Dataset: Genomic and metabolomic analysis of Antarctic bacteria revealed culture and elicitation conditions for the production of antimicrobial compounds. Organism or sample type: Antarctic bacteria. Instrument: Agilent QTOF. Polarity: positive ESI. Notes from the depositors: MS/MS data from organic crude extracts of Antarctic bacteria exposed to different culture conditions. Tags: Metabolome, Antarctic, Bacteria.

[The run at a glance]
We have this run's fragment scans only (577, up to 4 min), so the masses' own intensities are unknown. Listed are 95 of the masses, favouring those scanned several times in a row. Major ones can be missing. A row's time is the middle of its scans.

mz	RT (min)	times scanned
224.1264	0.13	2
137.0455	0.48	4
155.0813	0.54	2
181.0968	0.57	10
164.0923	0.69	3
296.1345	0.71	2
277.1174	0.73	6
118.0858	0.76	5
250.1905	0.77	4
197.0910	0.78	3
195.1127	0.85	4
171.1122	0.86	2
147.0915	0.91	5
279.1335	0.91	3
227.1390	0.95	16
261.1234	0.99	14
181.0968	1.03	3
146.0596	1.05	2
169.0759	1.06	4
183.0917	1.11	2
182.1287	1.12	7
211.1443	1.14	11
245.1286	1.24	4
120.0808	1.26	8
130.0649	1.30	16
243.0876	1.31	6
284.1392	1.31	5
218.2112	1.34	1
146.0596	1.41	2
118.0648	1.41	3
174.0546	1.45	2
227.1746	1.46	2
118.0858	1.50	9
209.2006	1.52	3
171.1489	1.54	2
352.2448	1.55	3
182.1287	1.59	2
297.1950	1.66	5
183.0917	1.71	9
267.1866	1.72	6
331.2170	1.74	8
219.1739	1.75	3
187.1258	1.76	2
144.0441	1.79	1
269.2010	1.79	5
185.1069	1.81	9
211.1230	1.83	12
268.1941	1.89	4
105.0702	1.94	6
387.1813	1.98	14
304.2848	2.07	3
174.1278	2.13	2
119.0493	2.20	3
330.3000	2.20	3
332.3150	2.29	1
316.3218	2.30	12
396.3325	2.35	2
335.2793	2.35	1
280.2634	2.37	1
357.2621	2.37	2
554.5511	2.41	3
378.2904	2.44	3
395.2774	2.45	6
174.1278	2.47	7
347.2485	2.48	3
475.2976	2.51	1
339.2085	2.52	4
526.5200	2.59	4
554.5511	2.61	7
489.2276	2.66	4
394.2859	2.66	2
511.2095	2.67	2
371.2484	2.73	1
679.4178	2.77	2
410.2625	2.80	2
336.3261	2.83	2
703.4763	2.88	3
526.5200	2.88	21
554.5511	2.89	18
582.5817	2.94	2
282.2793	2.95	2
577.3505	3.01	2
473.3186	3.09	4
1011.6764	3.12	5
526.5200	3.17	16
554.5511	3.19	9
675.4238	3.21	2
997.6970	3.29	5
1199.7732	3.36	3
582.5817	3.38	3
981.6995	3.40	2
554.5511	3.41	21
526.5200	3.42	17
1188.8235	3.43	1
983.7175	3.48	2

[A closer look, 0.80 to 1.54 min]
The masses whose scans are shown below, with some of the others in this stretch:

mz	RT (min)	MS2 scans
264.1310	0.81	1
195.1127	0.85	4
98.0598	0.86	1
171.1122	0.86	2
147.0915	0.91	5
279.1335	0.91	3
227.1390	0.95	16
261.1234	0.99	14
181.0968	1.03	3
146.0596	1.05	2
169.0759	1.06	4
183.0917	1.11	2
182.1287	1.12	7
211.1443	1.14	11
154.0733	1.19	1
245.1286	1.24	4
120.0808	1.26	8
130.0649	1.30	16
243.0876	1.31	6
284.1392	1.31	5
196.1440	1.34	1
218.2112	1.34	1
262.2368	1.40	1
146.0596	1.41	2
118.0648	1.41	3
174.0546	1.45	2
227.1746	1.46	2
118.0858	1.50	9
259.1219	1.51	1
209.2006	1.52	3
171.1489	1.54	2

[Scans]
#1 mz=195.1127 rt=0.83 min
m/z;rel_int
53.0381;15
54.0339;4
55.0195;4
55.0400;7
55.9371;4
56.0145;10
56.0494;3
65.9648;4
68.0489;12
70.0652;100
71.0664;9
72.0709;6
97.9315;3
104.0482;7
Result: [M+H]+ of C10H14N2O2; a weak lead is O=C1C2CCCN2C(=O)C2CCCN12 or something close to it.
Fragment ions: 104.0482: C7H6N+ (loss of C3H9NO2); 70.0652: C4H8N+; 68.0489: C4H6N+; 56.0145: C2H2NO+; 54.0339: C3H4N+; 53.0381: C4H5+

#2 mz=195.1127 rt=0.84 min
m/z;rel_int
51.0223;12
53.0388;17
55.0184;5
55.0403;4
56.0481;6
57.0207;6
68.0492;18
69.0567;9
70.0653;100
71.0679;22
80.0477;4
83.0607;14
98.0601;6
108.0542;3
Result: [M+H]+ of C10H14N2O2; probably O=C1C2CCCN2C(=O)C2CCCN12 or a near isomer.
Fragment ions: 98.0601: C5H8NO+ (loss of C5H7NO); 83.0607: C4H7N2+; 70.0653: C4H8N+; 68.0492: C4H6N+; 56.0481: C3H6N+; 55.0184: C3H3O+; 53.0388: C4H5+; 51.0223: C4H3+

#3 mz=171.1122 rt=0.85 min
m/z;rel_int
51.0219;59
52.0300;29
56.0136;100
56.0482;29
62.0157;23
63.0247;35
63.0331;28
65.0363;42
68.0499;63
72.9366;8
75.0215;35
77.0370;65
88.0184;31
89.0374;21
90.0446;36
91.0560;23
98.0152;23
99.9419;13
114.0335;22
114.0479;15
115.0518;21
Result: Best ion formula, uncertain: C8H15N2O2+. A better scan would help confirm this.
Fragment ions: 89.0374: C7H5+; 77.0370: C6H5+; 68.0499: C4H6N+; 56.0482: C3H6N+; 56.0136: C2H2NO+; 51.0219: C4H3+

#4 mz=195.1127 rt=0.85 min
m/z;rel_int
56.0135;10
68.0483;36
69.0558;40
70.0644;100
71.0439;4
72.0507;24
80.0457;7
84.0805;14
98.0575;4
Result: [M+H]+ of C10H14N2O2; probably O=C1C2CCCN2C(=O)C2CCCN12 or a near isomer.
Fragment ions: 84.0805: C5H10N+; 70.0644: C4H8N+; 68.0483: C4H6N+; 56.0135: C2H2NO+

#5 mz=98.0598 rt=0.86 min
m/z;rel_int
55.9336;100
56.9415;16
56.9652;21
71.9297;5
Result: Best ion formula, uncertain: C5H8NO+. Some main peaks are unassigned, so the spectrum may be mixed.

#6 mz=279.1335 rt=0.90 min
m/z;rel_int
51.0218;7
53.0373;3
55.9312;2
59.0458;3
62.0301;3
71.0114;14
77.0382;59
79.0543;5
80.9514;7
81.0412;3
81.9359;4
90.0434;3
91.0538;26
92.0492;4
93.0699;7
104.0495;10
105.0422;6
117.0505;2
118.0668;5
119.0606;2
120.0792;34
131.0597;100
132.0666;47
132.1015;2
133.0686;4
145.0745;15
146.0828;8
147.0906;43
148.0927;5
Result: Likely alpha-ribazole, Cc1cc2ncn(C3OC(CO)C(O)C3O)c2cc1C (C14H18N2O4, [M+H]+). Likely class: Nucleoside and nucleotide analogues.
Ranked candidates for C14H18N2O4 [M+H]+: alpha-ribazole, Cc1cc2ncn(C3OC(CO)C(O)C3O)c2cc1C (76%); 2-(5,6-dimethylbenzimidazol-1-yl)oxane-3,4,5-triol, Cc1cc2ncn(C3OCC(O)C(O)C3O)c2cc1C (4%); none of these (20%)
Fragment ions: 147.0906: C9H11N2+ (piece *n1cnc2cc(C)c(C)cc21); 145.0745: C9H9N2+ (piece *n1cnc2cc(C)c(C)cc21); 132.0666: C5H10NO3+; 131.0597: C8H7N2+; 120.0792: C8H10N+; 104.0495: C7H6N+; 93.0699: C7H9+; 92.0492: C6H6N+; 91.0538: C7H7+; 79.0543: C6H7+; 77.0382: C6H5+ phenyl; 71.0114: C3H3O2+; 51.0218: C4H3+

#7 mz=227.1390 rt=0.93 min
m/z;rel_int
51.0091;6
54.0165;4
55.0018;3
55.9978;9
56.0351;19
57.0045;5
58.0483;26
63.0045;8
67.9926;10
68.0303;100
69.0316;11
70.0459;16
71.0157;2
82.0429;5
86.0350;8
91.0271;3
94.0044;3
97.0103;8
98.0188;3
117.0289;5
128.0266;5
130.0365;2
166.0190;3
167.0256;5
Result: Best ion formula, uncertain: C11H19N2O3+. A better scan would help confirm this. Some main peaks are unassigned, so the spectrum may be mixed.

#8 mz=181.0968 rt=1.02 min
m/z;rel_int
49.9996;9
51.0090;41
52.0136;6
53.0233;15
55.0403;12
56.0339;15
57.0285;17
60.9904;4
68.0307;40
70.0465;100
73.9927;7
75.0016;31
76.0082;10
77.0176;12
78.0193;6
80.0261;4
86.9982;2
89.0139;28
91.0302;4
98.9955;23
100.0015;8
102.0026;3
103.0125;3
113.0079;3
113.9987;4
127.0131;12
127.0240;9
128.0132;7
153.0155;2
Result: Best ion formula, uncertain: C9H13N2O2+. A better scan would help confirm this. Some main peaks are unassigned, so the spectrum may be mixed.

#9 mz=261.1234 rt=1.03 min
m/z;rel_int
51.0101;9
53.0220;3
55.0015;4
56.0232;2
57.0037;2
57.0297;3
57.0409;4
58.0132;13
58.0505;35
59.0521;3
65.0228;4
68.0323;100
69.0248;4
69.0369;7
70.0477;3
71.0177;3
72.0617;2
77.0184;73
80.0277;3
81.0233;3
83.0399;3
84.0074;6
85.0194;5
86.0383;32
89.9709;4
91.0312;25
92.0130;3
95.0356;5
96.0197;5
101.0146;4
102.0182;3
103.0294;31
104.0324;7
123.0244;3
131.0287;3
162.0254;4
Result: The ion is C14H17N2O3+. A better scan would help confirm this. Some main peaks are unassigned, so the spectrum may be mixed.

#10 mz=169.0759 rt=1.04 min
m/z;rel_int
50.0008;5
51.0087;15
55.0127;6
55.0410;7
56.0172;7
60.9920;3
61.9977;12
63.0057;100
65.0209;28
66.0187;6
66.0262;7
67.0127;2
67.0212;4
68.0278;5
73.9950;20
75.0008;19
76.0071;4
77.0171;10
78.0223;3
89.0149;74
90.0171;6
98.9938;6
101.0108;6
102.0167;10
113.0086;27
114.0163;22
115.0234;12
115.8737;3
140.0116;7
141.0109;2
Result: The ion is C11H9N2+. A better scan would help confirm this. Some main peaks are unassigned, so the spectrum may be mixed.

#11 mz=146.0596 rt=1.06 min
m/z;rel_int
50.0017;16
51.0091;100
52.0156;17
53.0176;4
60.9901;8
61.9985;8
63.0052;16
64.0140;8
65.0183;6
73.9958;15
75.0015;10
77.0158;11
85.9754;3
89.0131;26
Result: Best ion formula, uncertain: C9H8NO+.
Fragment ions: 50.0017: C3N+ (loss of C6H8O)

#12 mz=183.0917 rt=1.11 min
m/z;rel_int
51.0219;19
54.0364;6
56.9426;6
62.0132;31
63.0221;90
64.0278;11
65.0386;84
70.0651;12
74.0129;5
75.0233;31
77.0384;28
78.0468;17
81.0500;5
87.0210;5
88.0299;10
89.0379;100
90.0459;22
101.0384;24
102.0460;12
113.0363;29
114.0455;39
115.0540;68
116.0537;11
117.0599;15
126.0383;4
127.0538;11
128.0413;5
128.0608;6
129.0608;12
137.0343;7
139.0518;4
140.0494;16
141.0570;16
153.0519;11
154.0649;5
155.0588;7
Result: Tentatively Harman, Cc1nccc2c1[nH]c1ccccc12 (C12H10N2, [M+H]+).
Ranked candidates for C12H10N2 [M+H]+: Harman, Cc1nccc2c1[nH]c1ccccc12 (53%); Marinoquinoline A, Cc1nc2ccccc2c2cc[nH]c12 (3%); none of these (44%)
Fragment ions: 155.0588: C10H7N2+ (loss of C2H4); 154.0649: C11H8N+ (loss of CH3N); 140.0494: C10H6N+ (loss of C2H5N); 127.0538: C10H7+ (loss of C2H4N2); 115.0540: C9H7+ (loss of C3H4N2); 101.0384: C8H5+ (loss of C4H6N2); 89.0379: C7H5+ (loss of C5H6N2); 77.0384: C6H5+; 65.0386: C5H5+; 63.0221: C5H3+; 51.0219: C4H3+

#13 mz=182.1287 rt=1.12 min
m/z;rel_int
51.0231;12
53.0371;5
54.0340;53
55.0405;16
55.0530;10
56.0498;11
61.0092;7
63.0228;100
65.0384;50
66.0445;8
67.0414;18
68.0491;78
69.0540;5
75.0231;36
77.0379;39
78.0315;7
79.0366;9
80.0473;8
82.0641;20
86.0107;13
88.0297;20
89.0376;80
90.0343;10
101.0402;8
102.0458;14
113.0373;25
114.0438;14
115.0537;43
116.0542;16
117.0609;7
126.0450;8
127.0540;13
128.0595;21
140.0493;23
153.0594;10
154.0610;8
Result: Best ion formula, uncertain: C9H16N3O+.
Fragment ions: 90.0343: C6H4N+; 89.0376: C7H5+; 82.0641: C5H8N+; 77.0379: C6H5+; 68.0491: C4H6N+; 65.0384: C5H5+; 63.0228: C5H3+; 56.0498: C3H6N+; 55.0530: C4H7+; 54.0340: C3H4N+; 53.0371: C4H5+; 51.0231: C4H3+

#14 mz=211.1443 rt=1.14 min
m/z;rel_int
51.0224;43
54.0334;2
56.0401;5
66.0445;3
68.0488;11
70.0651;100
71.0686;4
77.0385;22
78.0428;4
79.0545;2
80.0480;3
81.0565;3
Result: [M+H]+ of C11H18N2O2; a weak lead is Cyclo(proline-leucine), CC(C)CC1NC(=O)C2CCCN2C1=O or something close to it.
Fragment ions: 77.0385: C6H5+; 70.0651: C4H8N+; 68.0488: C4H6N+; 51.0224: C4H3+

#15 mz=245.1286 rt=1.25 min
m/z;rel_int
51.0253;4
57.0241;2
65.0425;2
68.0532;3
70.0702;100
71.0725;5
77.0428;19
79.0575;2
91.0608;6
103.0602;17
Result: Likely formula C14H16N2O2 ([M+H]+, ion C14H17N2O2+). Some main peaks are unassigned, so the spectrum may be mixed.

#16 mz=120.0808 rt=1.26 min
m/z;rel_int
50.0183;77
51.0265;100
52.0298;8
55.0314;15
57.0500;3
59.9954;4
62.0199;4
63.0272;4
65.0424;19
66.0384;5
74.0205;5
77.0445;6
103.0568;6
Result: The ion is C8H10N+. A better scan would help confirm this. Some main peaks are unassigned, so the spectrum may be mixed.

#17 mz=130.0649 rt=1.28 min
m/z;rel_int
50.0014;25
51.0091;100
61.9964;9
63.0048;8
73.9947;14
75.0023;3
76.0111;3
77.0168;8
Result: Likely Quinoline, c1ccc2ncccc2c1 (C9H7N, [M+H]+).
Ranked candidates for C9H7N [M+H]+: Quinoline, c1ccc2ncccc2c1 (74%); Isoquinoline, c1ccc2cnccc2c1 (6%); none of these (20%)
Fragment ions: 50.0014: C3N+ (loss of C6H8)

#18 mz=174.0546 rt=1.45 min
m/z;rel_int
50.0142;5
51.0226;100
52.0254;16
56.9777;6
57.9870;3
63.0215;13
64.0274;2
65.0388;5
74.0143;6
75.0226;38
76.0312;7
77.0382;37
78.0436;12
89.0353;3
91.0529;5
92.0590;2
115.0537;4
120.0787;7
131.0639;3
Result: The ion is C10H8NO2+.
Fragment ions: 91.0529: C7H7+ (loss of C3HNO2); 77.0382: C6H5+ (loss of C4H3NO2); 65.0388: C5H5+; 63.0215: C5H3+; 51.0226: C4H3+

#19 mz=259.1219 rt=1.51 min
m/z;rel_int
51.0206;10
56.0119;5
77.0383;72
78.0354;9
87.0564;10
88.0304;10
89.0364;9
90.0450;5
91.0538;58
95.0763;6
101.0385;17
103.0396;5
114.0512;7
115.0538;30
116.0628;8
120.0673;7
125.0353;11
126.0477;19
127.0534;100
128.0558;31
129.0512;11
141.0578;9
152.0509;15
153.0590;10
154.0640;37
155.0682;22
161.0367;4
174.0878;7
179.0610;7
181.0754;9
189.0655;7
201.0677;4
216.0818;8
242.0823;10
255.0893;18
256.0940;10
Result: Likely formula C18H14N2 ([M+H]+, ion C18H15N2+).
Ranked candidates for C18H14N2 [M+H]+: 1-benzyl-9H-pyrido[3,4-b]indole, c1ccc(Cc2nccc3c2[nH]c2ccccc23)cc1 (9%); Marinoquinoline C, c1ccc(Cc2nc3ccccc3c3cc[nH]c23)cc1 (4%); none of these (87%)
Fragment ions: 216.0818: C16H10N+ (loss of C2H5N); 201.0677: C16H9+ (loss of C2H6N2); 181.0754: C12H9N2+ (loss of C6H6); 179.0610: C12H7N2+ (loss of C6H8); 154.0640: C11H8N+; 127.0534: C10H7+; 115.0538: C9H7+; 101.0385: C8H5+; 91.0538: C7H7+; 77.0383: C6H5+

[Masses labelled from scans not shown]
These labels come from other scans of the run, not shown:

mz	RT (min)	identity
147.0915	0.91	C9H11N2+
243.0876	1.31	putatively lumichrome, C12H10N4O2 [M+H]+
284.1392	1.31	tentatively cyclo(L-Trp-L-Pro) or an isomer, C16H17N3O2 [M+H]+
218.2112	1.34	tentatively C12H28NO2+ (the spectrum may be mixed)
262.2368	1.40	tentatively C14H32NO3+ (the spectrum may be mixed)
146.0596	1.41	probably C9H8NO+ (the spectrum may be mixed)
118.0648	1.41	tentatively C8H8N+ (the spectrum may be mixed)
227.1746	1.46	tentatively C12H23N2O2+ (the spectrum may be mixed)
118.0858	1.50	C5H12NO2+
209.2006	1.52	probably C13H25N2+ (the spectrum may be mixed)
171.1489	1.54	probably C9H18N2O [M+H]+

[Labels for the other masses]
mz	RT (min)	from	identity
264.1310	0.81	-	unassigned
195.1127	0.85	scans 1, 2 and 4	likely O=C1C2CCCN2C(=O)C2CCCN12 or an isomer, C10H14N2O2 [M+H]+
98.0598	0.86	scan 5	tentatively C5H8NO+ (the spectrum may be mixed)
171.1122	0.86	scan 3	tentatively C8H15N2O2+
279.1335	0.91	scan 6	likely alpha-ribazole, C14H18N2O4 [M+H]+
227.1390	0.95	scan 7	tentatively C11H19N2O3+ (the spectrum may be mixed)
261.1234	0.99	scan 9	probably C14H17N2O3+ (the spectrum may be mixed)
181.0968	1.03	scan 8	tentatively C9H13N2O2+ (the spectrum may be mixed)
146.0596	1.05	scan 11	tentatively C9H8NO+
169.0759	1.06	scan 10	probably C11H9N2+ (the spectrum may be mixed)
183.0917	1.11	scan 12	tentatively Harman, C12H10N2 [M+H]+
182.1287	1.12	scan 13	tentatively C9H16N3O+
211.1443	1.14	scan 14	tentatively Cyclo(proline-leucine) or an isomer, C11H18N2O2 [M+H]+
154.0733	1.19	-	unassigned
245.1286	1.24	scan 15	probably C14H16N2O2 [M+H]+ (the spectrum may be mixed)
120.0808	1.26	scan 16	probably C8H10N+ (the spectrum may be mixed)
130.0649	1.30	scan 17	likely Quinoline, C9H7N [M+H]+
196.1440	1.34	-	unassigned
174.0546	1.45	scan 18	C10H8NO2+
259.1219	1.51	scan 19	probably C18H14N2 [M+H]+